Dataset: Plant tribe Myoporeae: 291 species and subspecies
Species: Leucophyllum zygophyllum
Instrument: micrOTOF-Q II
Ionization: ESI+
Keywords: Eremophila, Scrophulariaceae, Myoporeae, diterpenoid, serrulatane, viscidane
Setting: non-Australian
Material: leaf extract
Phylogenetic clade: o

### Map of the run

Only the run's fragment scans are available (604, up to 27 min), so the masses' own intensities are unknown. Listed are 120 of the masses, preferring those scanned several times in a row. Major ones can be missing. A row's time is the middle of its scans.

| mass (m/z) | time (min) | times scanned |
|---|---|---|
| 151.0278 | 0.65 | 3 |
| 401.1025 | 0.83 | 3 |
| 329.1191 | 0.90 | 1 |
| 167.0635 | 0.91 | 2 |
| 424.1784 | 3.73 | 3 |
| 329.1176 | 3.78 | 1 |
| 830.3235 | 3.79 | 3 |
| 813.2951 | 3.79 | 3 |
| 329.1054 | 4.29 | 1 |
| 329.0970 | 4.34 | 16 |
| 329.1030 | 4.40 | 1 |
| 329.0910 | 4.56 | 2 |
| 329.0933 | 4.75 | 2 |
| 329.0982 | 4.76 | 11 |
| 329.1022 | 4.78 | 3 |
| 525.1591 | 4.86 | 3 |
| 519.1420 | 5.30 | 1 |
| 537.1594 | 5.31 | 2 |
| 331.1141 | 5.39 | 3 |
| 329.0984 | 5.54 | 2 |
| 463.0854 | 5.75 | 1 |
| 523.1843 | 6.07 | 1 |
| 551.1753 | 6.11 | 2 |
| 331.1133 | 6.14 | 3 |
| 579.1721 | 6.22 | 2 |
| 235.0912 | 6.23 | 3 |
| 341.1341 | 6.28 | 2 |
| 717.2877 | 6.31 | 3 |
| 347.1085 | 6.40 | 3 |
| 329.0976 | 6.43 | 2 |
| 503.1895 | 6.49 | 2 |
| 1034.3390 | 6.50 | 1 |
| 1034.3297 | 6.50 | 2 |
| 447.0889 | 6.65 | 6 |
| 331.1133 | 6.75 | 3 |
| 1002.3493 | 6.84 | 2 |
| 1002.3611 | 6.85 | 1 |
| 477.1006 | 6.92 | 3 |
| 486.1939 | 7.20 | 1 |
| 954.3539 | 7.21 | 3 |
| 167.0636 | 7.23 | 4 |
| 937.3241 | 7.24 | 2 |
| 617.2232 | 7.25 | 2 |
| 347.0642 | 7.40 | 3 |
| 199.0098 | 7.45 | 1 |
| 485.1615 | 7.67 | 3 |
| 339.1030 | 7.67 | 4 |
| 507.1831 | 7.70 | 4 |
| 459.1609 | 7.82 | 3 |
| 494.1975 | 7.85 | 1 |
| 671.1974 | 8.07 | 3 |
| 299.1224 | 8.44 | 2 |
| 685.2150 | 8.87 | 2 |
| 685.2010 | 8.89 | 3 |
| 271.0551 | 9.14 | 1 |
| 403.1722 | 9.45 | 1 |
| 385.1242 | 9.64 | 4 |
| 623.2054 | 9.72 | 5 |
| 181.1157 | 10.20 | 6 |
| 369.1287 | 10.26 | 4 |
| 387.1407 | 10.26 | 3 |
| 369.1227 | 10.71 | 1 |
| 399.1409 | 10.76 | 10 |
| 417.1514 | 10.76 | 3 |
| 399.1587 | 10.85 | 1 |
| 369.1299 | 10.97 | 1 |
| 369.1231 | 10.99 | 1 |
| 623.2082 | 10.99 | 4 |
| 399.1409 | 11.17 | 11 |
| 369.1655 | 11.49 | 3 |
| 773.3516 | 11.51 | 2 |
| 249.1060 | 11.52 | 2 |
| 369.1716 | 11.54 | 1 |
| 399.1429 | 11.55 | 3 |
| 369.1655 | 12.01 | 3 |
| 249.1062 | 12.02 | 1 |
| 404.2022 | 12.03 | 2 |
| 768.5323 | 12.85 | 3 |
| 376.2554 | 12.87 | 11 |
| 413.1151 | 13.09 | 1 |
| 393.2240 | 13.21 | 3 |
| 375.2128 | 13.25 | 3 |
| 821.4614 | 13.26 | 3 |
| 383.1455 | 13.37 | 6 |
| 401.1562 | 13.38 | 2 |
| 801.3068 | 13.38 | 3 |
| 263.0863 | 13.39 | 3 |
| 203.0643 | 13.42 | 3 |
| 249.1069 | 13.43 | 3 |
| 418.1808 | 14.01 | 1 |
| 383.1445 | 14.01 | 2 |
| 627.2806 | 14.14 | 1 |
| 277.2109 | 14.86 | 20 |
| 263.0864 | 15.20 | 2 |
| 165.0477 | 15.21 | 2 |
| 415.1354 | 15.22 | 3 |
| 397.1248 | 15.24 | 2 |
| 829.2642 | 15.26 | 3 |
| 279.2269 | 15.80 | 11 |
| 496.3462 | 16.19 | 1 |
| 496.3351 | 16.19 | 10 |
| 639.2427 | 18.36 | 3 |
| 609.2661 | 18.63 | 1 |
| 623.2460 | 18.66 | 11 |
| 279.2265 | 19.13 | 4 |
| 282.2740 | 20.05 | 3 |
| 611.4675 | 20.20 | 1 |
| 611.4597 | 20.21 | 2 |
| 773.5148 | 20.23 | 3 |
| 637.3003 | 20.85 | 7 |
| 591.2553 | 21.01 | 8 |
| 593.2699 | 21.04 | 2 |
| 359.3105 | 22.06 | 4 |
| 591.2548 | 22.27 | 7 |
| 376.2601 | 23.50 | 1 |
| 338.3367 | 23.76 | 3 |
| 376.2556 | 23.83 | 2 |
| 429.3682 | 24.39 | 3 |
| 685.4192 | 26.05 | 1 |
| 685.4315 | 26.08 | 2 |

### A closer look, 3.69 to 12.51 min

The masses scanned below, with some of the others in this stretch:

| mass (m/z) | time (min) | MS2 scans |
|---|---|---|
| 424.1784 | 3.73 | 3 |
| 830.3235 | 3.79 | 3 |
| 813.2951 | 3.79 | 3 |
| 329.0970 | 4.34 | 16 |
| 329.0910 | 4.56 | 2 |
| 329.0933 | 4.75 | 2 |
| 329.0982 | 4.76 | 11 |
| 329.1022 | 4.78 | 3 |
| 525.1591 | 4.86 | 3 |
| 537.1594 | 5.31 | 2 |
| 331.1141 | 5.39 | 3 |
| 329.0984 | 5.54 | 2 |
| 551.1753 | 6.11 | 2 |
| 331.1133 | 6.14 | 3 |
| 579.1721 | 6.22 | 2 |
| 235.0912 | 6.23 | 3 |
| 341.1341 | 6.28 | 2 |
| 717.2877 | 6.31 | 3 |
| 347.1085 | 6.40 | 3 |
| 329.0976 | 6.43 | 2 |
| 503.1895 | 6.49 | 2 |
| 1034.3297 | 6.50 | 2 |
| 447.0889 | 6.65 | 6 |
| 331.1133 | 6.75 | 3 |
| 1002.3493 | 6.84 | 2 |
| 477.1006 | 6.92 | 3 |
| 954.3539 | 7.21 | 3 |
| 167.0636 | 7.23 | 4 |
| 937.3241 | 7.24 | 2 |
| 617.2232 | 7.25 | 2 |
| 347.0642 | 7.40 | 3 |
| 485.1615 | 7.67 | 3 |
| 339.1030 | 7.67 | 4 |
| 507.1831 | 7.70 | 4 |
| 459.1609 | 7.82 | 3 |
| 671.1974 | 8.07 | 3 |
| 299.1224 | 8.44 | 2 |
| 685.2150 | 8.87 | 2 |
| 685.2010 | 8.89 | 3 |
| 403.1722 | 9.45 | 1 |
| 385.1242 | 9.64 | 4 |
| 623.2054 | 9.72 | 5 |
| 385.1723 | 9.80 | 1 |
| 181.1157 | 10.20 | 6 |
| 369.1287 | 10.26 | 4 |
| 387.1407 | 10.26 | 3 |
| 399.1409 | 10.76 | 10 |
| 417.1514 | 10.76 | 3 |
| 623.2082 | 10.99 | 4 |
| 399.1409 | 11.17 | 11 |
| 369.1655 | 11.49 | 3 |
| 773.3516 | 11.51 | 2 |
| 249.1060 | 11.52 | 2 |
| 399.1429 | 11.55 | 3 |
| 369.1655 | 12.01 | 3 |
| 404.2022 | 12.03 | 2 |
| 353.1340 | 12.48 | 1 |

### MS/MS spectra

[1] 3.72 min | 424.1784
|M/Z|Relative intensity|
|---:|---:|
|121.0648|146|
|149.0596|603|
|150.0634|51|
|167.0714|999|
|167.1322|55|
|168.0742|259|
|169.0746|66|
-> Likely formula C17H26O11 ([M+NH4]+, ion C17H30NO11+). This scan alone may not settle the call.
Fragment ions: 167.0714 = C9H11O3+; 149.0596 = C9H9O2+; 121.0648 = C8H9O+
Chance of each structure for C17H26O11 [M+NH4]+: 8-O-acetylharpagide, CC(=O)OC1(C)CC(O)C2(O)C=COC(OC3OC(CO)C(O)C(O)C3O)C12, p=0.08; CC(=O)OC1(C)C(O)C(O)C2C=COC(OC3OC(CO)C(O)C(O)C3O)C21, p=0.04; not listed, p=0.88

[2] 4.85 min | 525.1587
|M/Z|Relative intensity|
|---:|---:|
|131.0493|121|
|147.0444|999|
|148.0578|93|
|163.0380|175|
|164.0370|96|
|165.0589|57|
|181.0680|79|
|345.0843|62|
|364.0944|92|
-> Ion formula probably C24H29O13+. This scan alone may not settle the call.
Fragment ions: 345.0843 = C14H17O10+; 163.0380 = C9H7O3+; 147.0444 = C9H7O2+; 131.0493 = C9H7O+

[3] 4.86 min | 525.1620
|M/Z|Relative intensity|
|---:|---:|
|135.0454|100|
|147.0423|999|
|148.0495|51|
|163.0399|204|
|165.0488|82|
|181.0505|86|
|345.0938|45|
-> Ion formula probably C24H29O13+.
Fragment ions: 345.0938 = C18H17O7+; 181.0505 = C9H9O4+; 163.0399 = C9H7O3+; 147.0423 = C9H7O2+; 135.0454 = C8H7O2+

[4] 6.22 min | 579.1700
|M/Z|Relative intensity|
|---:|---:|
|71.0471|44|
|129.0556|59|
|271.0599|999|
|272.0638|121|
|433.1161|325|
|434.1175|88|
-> Tentatively Isorhoifolin, CC1OC(OCC2OC(Oc3cc(O)c4c(=O)cc(-c5ccc(O)cc5)oc4c3)C(O)C(O)C2O)C(O)C(O)C1O or a related isomer (C27H30O14, [M+H]+).
Fragment ions: 433.1161 = C21H21O10+; 271.0599 = C15H11O5+; 129.0556 = C6H9O3+

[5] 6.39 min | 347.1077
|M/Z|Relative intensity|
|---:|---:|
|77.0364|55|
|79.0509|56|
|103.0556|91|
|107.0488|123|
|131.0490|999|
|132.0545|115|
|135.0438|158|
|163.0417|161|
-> Ion formula probably C18H19O7+. This scan alone may not settle the call.
Fragment ions: 135.0438 = C8H7O2+; 131.0490 = C9H7O+; 107.0488 = C7H7O+; 103.0556 = C8H7+

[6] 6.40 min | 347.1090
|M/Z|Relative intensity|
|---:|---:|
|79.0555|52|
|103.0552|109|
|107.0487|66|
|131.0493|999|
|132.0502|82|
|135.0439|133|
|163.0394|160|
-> Ion formula probably C18H19O7+. This scan alone may not settle the call.
Fragment ions: 163.0394 = C9H7O3+; 135.0439 = C8H7O2+; 131.0493 = C9H7O+; 107.0487 = C7H7O+; 103.0552 = C8H7+; 79.0555 = C6H7+

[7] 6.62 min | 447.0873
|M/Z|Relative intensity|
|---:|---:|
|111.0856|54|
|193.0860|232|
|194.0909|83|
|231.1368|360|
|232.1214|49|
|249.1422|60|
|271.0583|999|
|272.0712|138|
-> Likely apigenin-7-O-glucuronide, O=C(O)C1OC(Oc2cc(O)c3c(=O)cc(-c4ccc(O)cc4)oc3c2)C(O)C(O)C1O or a close isomer (C21H18O11, [M+H]+). Class: Flavonoids. This scan alone may not settle the call.
Fragment ions: 271.0583 = C15H11O5+; 193.0860 = C11H13O3+
Chance of each structure for C21H18O11 [M+H]+: apigenin-7-O-glucuronide, O=C(O)C1OC(Oc2cc(O)c3c(=O)cc(-c4ccc(O)cc4)oc3c2)C(O)C(O)C1O, p=0.16; baicalin, O=C(O)C1OC(Oc2cc3oc(-c4ccccc4)cc(=O)c3c(O)c2O)C(O)C(O)C1O, p=0.08; not listed, p=0.76

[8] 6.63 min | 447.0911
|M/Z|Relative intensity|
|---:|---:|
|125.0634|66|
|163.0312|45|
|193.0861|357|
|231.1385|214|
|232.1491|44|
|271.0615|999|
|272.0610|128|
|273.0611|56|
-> Likely apigenin-7-O-glucuronide, O=C(O)C1OC(Oc2cc(O)c3c(=O)cc(-c4ccc(O)cc4)oc3c2)C(O)C(O)C1O or a close isomer (C21H18O11, [M+H]+). Class: Flavonoids. This scan alone may not settle the call.
Fragment ions: 273.0611 = C11H13O8+; 271.0615 = C15H11O5+; 193.0861 = C11H13O3+
Chance of each structure for C21H18O11 [M+H]+: apigenin-7-O-glucuronide, O=C(O)C1OC(Oc2cc(O)c3c(=O)cc(-c4ccc(O)cc4)oc3c2)C(O)C(O)C1O, p=0.16; baicalin, O=C(O)C1OC(Oc2cc3oc(-c4ccccc4)cc(=O)c3c(O)c2O)C(O)C(O)C1O, p=0.08; not listed, p=0.76

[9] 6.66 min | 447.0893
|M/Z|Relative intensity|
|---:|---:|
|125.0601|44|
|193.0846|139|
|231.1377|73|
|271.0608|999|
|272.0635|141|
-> Likely apigenin-7-O-glucuronide, O=C(O)C1OC(Oc2cc(O)c3c(=O)cc(-c4ccc(O)cc4)oc3c2)C(O)C(O)C1O or a close isomer (C21H18O11, [M+H]+). This scan alone may not settle the call.
Fragment ions: 271.0608 = C15H11O5+; 193.0846 = C11H13O3+; 125.0601 = C7H9O2+
Chance of each structure for C21H18O11 [M+H]+: apigenin-7-O-glucuronide, O=C(O)C1OC(Oc2cc(O)c3c(=O)cc(-c4ccc(O)cc4)oc3c2)C(O)C(O)C1O, p=0.16; baicalin, O=C(O)C1OC(Oc2cc3oc(-c4ccccc4)cc(=O)c3c(O)c2O)C(O)C(O)C1O, p=0.08; not listed, p=0.76

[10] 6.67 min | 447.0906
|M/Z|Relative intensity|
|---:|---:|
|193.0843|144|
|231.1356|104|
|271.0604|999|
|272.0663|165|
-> Likely apigenin-7-O-glucuronide, O=C(O)C1OC(Oc2cc(O)c3c(=O)cc(-c4ccc(O)cc4)oc3c2)C(O)C(O)C1O or a close isomer (C21H18O11, [M+H]+). Class: Flavonoids.
Fragment ions: 271.0604 = C15H11O5+; 193.0843 = C11H13O3+
Chance of each structure for C21H18O11 [M+H]+: apigenin-7-O-glucuronide, O=C(O)C1OC(Oc2cc(O)c3c(=O)cc(-c4ccc(O)cc4)oc3c2)C(O)C(O)C1O, p=0.18; baicalin, O=C(O)C1OC(Oc2cc3oc(-c4ccccc4)cc(=O)c3c(O)c2O)C(O)C(O)C1O, p=0.08; not listed, p=0.74

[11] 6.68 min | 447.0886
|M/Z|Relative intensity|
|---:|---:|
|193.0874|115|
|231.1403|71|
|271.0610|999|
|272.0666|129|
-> Likely apigenin-7-O-glucuronide, O=C(O)C1OC(Oc2cc(O)c3c(=O)cc(-c4ccc(O)cc4)oc3c2)C(O)C(O)C1O or a close isomer (C21H18O11, [M+H]+). This scan alone may not settle the call.
Fragment ions: 271.0610 = C15H11O5+; 193.0874 = C11H13O3+
Chance of each structure for C21H18O11 [M+H]+: apigenin-7-O-glucuronide, O=C(O)C1OC(Oc2cc(O)c3c(=O)cc(-c4ccc(O)cc4)oc3c2)C(O)C(O)C1O, p=0.16; baicalin, O=C(O)C1OC(Oc2cc3oc(-c4ccccc4)cc(=O)c3c(O)c2O)C(O)C(O)C1O, p=0.08; not listed, p=0.76

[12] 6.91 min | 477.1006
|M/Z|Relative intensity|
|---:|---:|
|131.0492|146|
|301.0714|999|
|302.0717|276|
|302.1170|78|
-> Tentatively Chrysoeriol glucuronide, COc1cc(-c2cc(=O)c3c(O)cc(OC4OC(C(=O)O)C(O)C(O)C4O)cc3o2)ccc1O or a related isomer (C22H20O12, [M+H]+). This scan alone may not settle the call.
Fragment ions: 301.0714 = C16H13O6+; 131.0492 = C9H7O+
Chance of each structure for C22H20O12 [M+H]+: Chrysoeriol glucuronide, COc1cc(-c2cc(=O)c3c(O)cc(OC4OC(C(=O)O)C(O)C(O)C4O)cc3o2)ccc1O, p=0.24; Diosmetin 7-glucuronide, COc1ccc(-c2cc(=O)c3c(O)cc(OC4OC(C(=O)O)C(O)C(O)C4O)cc3o2)cc1O, p=0.15; not listed, p=0.61

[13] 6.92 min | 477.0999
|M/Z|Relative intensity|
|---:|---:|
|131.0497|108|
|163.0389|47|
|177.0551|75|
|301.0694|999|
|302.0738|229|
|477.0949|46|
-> Tentatively Chrysoeriol glucuronide, COc1cc(-c2cc(=O)c3c(O)cc(OC4OC(C(=O)O)C(O)C(O)C4O)cc3o2)ccc1O or a related isomer (C22H20O12, [M+H]+). Class: Flavonoids. This scan alone may not settle the call.
Fragment ions: 301.0694 = C16H13O6+; 177.0551 = C10H9O3+; 163.0389 = C9H7O3+; 131.0497 = C9H7O+
Chance of each structure for C22H20O12 [M+H]+: Chrysoeriol glucuronide, COc1cc(-c2cc(=O)c3c(O)cc(OC4OC(C(=O)O)C(O)C(O)C4O)cc3o2)ccc1O, p=0.24; Diosmetin 7-glucuronide, COc1ccc(-c2cc(=O)c3c(O)cc(OC4OC(C(=O)O)C(O)C(O)C4O)cc3o2)cc1O, p=0.15; not listed, p=0.61

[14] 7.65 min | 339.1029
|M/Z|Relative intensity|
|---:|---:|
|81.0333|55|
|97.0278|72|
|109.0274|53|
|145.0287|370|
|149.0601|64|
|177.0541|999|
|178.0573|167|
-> Ion formula probably C16H19O8+. Class: Cinnamic acids and derivatives. This scan alone may not settle the call.
Fragment ions: 177.0541 = C10H9O3+; 149.0601 = C9H9O2+; 145.0287 = C9H5O2+; 109.0274 = C6H5O2+; 97.0278 = C5H5O2+; 81.0333 = C5H5O+
Chance of each structure for C16H20O9 [M+H-H2O]+: HY-N2723, COc1cc(C=CC(=O)OCC2OC(O)C(O)C(O)C2O)ccc1O, p=0.16; Feruloyl Hexoside, COc1cc(C=CC(=O)OC2OC(CO)C(O)C(O)C2O)ccc1O, p=0.11; not listed, p=0.73

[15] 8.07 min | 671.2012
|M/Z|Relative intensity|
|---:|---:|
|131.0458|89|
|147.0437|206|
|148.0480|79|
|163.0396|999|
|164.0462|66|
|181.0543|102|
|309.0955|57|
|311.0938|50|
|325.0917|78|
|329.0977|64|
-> Ion formula probably C33H35O15+.
Fragment ions: 329.0977 = C25H13O+; 325.0917 = C15H17O8+; 309.0955 = C15H17O7+; 163.0396 = C9H7O3+; 147.0437 = C9H7O2+

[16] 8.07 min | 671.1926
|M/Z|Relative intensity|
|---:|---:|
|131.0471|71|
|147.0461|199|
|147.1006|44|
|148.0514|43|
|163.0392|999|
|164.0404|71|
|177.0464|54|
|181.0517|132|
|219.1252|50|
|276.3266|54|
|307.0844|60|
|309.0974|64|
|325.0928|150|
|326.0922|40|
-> Ion formula probably C33H35O15+.
Fragment ions: 325.0928 = C15H17O8+; 309.0974 = C15H17O7+; 163.0392 = C9H7O3+; 147.1006 = C7H15O3+; 131.0471 = C9H7O+

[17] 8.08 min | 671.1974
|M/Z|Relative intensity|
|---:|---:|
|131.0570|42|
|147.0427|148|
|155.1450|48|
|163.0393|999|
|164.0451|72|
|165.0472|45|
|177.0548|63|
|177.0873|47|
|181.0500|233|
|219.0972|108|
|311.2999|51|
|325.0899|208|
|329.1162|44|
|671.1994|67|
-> Ion formula probably C33H35O15+.
Fragment ions: 671.1994 = precursor; 329.1162 = C22H17O3+; 325.0899 = C15H17O8+; 181.0500 = C9H9O4+; 177.0548 = C10H9O3+; 163.0393 = C9H7O3+; 147.0427 = C9H7O2+

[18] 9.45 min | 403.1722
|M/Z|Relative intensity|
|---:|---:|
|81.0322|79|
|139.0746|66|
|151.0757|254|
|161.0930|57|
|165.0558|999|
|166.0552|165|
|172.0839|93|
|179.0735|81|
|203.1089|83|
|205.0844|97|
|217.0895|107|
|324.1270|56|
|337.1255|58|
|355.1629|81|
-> Tentatively Magnone a, COc1ccc(C(=O)C2COC(c3ccc(OC)c(OC)c3)C2CO)cc1OC or a related isomer (C22H26O7, [M+H]+).
Fragment ions: 337.1255 = C17H21O7+; 205.0844 = C12H13O3+; 165.0558 = C9H9O3+; 151.0757 = C9H11O2+; 139.0746 = C8H11O2+; 81.0322 = C5H5O+
Chance of each structure for C22H26O7 [M+H]+: Magnone a, COc1ccc(C(=O)C2COC(c3ccc(OC)c(OC)c3)C2CO)cc1OC, p=0.33; not listed, p=0.67

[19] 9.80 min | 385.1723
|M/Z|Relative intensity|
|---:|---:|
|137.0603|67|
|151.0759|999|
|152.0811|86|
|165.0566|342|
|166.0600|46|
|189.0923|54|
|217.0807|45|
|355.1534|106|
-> Likely Toborinone, COc1ccc(CNCC(O)COc2ccc3[nH]c(=O)ccc3c2)cc1OC (C21H24N2O5, [M+H]+). Class: Quinolines and derivatives.
Fragment ions: 217.0807 = C8H13N2O5+; 189.0923 = C12H13O2+; 151.0759 = C9H11O2+ (piece *Cc1ccc(OC)c(OC)c1); 137.0603 = C8H9O2+ (piece *c1ccc(OC)c(OC)c1)
Chance of each structure for C21H24N2O5 [M+H]+: Toborinone, COc1ccc(CNCC(O)COc2ccc3[nH]c(=O)ccc3c2)cc1OC, p=0.89; not listed, p=0.11

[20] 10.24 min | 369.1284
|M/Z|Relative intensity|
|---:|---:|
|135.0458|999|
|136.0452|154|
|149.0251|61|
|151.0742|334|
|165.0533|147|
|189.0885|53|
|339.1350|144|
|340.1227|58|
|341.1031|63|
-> Likely formula C21H20O6 ([M+H]+, ion C21H21O6+).
Fragment ions: 341.1031 = C19H17O6+; 165.0533 = C9H9O3+; 151.0742 = C9H11O2+; 149.0251 = C8H5O3+; 135.0458 = C8H7O2+
Chance of each structure for C21H20O6 [M+H]+: Kaerophyllin, COc1ccc(C=C2C(=O)OCC2Cc2ccc3c(c2)OCO3)cc1OC, p=0.13; not listed, p=0.87

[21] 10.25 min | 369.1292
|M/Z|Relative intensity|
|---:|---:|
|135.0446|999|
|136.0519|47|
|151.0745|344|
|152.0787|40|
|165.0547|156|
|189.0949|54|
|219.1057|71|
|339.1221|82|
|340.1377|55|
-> Likely formula C21H20O6 ([M+H]+, ion C21H21O6+).
Fragment ions: 339.1221 = C20H19O5+; 165.0547 = C9H9O3+; 151.0745 = C9H11O2+; 135.0446 = C8H7O2+
Chance of each structure for C21H20O6 [M+H]+: Kaerophyllin, COc1ccc(C=C2C(=O)OCC2Cc2ccc3c(c2)OCO3)cc1OC, p=0.14; not listed, p=0.86

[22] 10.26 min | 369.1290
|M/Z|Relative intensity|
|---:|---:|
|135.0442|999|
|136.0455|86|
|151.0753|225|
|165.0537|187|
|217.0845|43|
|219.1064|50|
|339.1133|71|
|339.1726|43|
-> Likely formula C21H20O6 ([M+H]+, ion C21H21O6+).
Fragment ions: 217.0845 = C13H13O3+; 165.0537 = C9H9O3+; 151.0753 = C9H11O2+; 135.0442 = C8H7O2+
Chance of each structure for C21H20O6 [M+H]+: Kaerophyllin, COc1ccc(C=C2C(=O)OCC2Cc2ccc3c(c2)OCO3)cc1OC, p=0.14; not listed, p=0.86

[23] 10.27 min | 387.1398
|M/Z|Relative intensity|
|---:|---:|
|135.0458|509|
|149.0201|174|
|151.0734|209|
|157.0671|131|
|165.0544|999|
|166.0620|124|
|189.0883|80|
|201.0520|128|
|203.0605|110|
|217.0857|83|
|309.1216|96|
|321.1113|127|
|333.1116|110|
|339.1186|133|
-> Likely formula C21H22O7 ([M+H]+, ion C21H23O7+). Class: Furanoid lignans. This scan alone may not settle the call.
Fragment ions: 339.1186 = C20H19O5+; 333.1116 = C21H17O4+; 321.1113 = C20H17O4+; 217.0857 = C13H13O3+; 201.0520 = C12H9O3+; 165.0544 = C9H9O3+; 151.0734 = C9H11O2+; 135.0458 = C8H7O2+
Chance of each structure for C21H22O7 [M+H]+: Magnolone, COc1ccc(C(=O)C2COC(c3ccc4c(c3)OCO4)C2CO)cc1OC, p=0.19; not listed, p=0.81

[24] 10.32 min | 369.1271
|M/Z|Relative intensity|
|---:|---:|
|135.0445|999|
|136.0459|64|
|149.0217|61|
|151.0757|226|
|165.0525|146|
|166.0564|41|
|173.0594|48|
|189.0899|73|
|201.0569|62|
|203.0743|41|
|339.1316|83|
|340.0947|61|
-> Elutes with scan 23, and the two masses fit one molecule, C21H22O7, as [M+H]+ there and [M+H-H2O]+ here. That would make the ion C21H21O6+.
Fragment ions: 189.0899 = C12H13O2+; 173.0594 = C11H9O2+; 165.0525 = C9H9O3+; 151.0757 = C9H11O2+; 149.0217 = C8H5O3+; 135.0445 = C8H7O2+
Chance of each structure for C21H20O6 [M+H]+: Kaerophyllin, COc1ccc(C=C2C(=O)OCC2Cc2ccc3c(c2)OCO3)cc1OC, p=0.13; not listed, p=0.87

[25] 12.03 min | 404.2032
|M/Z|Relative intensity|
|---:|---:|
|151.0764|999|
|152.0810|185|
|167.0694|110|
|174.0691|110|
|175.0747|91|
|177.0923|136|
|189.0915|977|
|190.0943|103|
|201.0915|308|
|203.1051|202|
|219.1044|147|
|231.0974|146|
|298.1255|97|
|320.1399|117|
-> Likely eudesmin, COc1ccc(C2OCC3C(c4ccc(OC)c(OC)c4)OCC23)cc1OC or a close isomer (C22H26O6, [M+NH4]+). Class: Furanoid lignans.
Fragment ions: 298.1255 = C14H20NO6+; 203.1051 = C13H15O2+; 201.0915 = C13H13O2+; 189.0915 = C12H13O2+; 177.0923 = C11H13O2+; 175.0747 = C11H11O2+; 167.0694 = C9H11O3+; 151.0764 = C9H11O2+
Chance of each structure for C22H26O6 [M+NH4]+: eudesmin, COc1ccc(C2OCC3C(c4ccc(OC)c(OC)c4)OCC23)cc1OC, p=0.46; COc1cccc(OC)c1C1OCC2C(c3c(OC)cccc3OC)OCC12, p=0.04; not listed, p=0.50

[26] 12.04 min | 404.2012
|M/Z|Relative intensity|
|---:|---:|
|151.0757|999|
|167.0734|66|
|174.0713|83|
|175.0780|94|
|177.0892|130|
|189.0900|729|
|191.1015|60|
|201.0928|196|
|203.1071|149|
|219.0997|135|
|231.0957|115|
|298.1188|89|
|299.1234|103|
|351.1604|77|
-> Likely eudesmin, COc1ccc(C2OCC3C(c4ccc(OC)c(OC)c4)OCC23)cc1OC or a close isomer (C22H26O6, [M+NH4]+).
Fragment ions: 351.1604 = C22H23O4+; 219.0997 = C13H15O3+; 203.1071 = C13H15O2+; 201.0928 = C13H13O2+; 189.0900 = C12H13O2+; 177.0892 = C11H13O2+; 151.0757 = C9H11O2+
Chance of each structure for C22H26O6 [M+NH4]+: eudesmin, COc1ccc(C2OCC3C(c4ccc(OC)c(OC)c4)OCC23)cc1OC, p=0.46; COc1cccc(OC)c1C1OCC2C(c3c(OC)cccc3OC)OCC12, p=0.04; not listed, p=0.50

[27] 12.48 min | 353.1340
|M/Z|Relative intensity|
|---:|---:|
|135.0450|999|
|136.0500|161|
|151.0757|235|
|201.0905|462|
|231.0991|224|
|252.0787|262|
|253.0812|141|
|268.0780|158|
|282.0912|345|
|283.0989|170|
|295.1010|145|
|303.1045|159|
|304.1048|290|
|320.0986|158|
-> Reads as calcium adduct ion (CaC13H29O6S+).

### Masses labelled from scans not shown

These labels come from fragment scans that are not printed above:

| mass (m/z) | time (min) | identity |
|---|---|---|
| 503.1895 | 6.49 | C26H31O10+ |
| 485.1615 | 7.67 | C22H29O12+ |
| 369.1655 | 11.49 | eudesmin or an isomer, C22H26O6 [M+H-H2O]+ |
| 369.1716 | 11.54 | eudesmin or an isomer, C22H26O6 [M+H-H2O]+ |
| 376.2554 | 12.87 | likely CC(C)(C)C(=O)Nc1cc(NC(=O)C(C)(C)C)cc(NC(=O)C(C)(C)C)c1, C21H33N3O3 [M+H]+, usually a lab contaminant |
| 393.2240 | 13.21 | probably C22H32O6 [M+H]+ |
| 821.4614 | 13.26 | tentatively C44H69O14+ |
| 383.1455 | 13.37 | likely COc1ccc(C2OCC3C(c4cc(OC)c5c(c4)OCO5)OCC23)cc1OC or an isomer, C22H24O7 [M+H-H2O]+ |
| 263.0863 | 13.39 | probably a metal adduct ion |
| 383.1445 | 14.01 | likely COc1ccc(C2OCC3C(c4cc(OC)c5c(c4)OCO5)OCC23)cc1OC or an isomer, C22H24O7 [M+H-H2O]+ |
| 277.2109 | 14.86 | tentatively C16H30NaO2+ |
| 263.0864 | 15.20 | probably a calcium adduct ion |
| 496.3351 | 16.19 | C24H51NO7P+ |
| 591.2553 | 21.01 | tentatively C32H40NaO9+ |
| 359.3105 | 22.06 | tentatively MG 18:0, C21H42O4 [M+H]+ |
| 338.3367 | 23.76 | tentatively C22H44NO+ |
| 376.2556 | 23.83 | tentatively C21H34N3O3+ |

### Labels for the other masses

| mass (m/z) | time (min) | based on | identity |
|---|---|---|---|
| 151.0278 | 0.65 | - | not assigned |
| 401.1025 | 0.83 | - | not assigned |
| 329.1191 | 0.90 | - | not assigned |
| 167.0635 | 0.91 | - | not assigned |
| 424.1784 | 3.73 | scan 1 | probably C17H26O11 [M+NH4]+ |
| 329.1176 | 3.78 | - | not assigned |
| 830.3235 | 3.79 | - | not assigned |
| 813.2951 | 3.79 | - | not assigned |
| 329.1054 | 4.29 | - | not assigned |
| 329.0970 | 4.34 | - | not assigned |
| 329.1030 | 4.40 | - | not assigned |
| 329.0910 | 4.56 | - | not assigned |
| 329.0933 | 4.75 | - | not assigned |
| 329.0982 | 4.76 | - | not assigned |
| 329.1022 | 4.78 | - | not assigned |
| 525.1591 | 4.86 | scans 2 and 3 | tentatively C24H29O13+ |
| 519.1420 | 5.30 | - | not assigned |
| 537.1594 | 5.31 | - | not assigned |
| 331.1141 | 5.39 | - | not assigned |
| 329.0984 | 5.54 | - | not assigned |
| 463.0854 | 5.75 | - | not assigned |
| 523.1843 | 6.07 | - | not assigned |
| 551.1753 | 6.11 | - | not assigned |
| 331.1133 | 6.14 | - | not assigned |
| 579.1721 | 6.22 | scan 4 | tentatively Isorhoifolin or an isomer, C27H30O14 [M+H]+ |
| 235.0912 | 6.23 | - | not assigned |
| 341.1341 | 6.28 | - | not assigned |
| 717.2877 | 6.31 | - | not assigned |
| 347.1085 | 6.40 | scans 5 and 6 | tentatively C18H19O7+ |
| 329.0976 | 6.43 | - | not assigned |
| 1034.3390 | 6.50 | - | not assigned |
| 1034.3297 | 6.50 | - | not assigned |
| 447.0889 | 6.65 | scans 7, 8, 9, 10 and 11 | likely apigenin-7-O-glucuronide or an isomer, C21H18O11 [M+H]+ |
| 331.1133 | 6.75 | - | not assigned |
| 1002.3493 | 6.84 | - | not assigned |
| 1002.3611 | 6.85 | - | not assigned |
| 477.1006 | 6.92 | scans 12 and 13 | tentatively Chrysoeriol glucuronide or an isomer, C22H20O12 [M+H]+ |
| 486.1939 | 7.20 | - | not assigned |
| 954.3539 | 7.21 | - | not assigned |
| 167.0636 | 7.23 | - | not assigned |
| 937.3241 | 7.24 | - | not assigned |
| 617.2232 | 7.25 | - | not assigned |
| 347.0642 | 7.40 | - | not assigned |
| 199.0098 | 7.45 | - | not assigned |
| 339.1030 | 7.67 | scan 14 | tentatively C16H19O8+ |
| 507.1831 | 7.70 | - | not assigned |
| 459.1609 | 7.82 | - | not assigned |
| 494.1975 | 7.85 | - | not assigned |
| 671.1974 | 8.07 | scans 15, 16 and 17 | tentatively C33H35O15+ |
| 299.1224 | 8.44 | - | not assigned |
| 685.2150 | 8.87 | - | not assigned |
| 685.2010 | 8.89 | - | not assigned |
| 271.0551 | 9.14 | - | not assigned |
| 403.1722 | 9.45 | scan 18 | tentatively Magnone a or an isomer, C22H26O7 [M+H]+ |
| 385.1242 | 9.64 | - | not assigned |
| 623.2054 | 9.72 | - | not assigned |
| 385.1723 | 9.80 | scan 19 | likely Toborinone, C21H24N2O5 [M+H]+ |
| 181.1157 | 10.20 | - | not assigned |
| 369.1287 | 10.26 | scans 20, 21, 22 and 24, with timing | probably [M+H-H2O]+ of the molecule that gives 387.1407 (C21H22O7) |
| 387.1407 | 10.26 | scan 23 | probably C21H22O7 [M+H]+ |
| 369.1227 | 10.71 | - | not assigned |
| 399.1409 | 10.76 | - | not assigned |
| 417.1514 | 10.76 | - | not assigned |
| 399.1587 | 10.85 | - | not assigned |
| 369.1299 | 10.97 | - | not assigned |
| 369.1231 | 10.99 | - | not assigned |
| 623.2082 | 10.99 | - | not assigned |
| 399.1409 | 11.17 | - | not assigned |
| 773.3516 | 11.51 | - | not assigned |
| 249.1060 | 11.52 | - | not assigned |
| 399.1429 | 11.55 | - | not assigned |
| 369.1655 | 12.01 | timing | probably [M+H-H2O]+ of the molecule that gives 404.2022 (likely eudesmin or an isomer) |
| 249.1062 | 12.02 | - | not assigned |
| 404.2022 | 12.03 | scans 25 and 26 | likely eudesmin or an isomer, C22H26O6 [M+NH4]+ |
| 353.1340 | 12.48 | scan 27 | probably a calcium adduct ion |
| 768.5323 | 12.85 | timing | probably [2M+NH4]+ of the molecule that gives 376.2554 (C21H33N3O3), usually a lab contaminant |
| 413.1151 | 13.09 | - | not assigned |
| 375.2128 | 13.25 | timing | probably [M+H-H2O]+ of the molecule that gives 393.2240 (C22H32O6) |
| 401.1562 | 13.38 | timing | probably [M+H]+ of the molecule that gives 383.1455 (C22H24O7) |
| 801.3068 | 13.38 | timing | probably [2M+H]+ of the molecule that gives 383.1455 (C22H24O7) |
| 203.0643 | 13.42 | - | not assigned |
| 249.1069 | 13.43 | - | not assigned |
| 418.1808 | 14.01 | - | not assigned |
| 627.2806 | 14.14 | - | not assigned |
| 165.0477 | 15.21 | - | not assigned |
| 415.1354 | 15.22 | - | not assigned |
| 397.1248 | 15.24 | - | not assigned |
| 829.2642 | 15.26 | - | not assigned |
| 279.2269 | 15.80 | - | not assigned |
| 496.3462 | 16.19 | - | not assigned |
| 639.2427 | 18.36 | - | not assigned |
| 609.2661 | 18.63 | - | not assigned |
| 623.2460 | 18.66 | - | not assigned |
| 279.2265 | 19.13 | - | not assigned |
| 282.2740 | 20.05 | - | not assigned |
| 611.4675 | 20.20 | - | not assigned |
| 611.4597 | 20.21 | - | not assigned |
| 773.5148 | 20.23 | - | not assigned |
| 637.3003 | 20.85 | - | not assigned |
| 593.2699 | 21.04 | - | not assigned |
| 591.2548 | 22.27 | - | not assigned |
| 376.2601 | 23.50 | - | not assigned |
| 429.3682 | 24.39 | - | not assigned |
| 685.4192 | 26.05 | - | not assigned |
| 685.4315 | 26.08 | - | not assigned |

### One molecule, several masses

- At 10.26 min, 2 masses probably come from one molecule, C21H22O7: 387.1407 [M+H]+ and 369.1287 [M+H-H2O]+.
- At 12.03 min, 2 masses probably come from one molecule, likely eudesmin or an isomer (C22H26O6): 404.2022 [M+NH4]+ and 369.1655 [M+H-H2O]+.
- At 12.87 min, 2 masses probably come from one molecule, likely CC(C)(C)C(=O)Nc1cc(NC(=O)C(C)(C)C)cc(NC(=O)C(C)(C)C)c1 (C21H33N3O3), usually a lab contaminant: 376.2554 [M+H]+ and 768.5323 [2M+NH4]+.
- At 13.21 min, 2 masses probably come from one molecule, C22H32O6: 393.2240 [M+H]+ and 375.2128 [M+H-H2O]+.
- At 13.37 min, 3 masses probably come from one molecule, likely COc1ccc(C2OCC3C(c4cc(OC)c5c(c4)OCO5)OCC23)cc1OC or an isomer (C22H24O7): 383.1455 [M+H-H2O]+, 401.1562 [M+H]+ and 801.3068 [2M+H]+.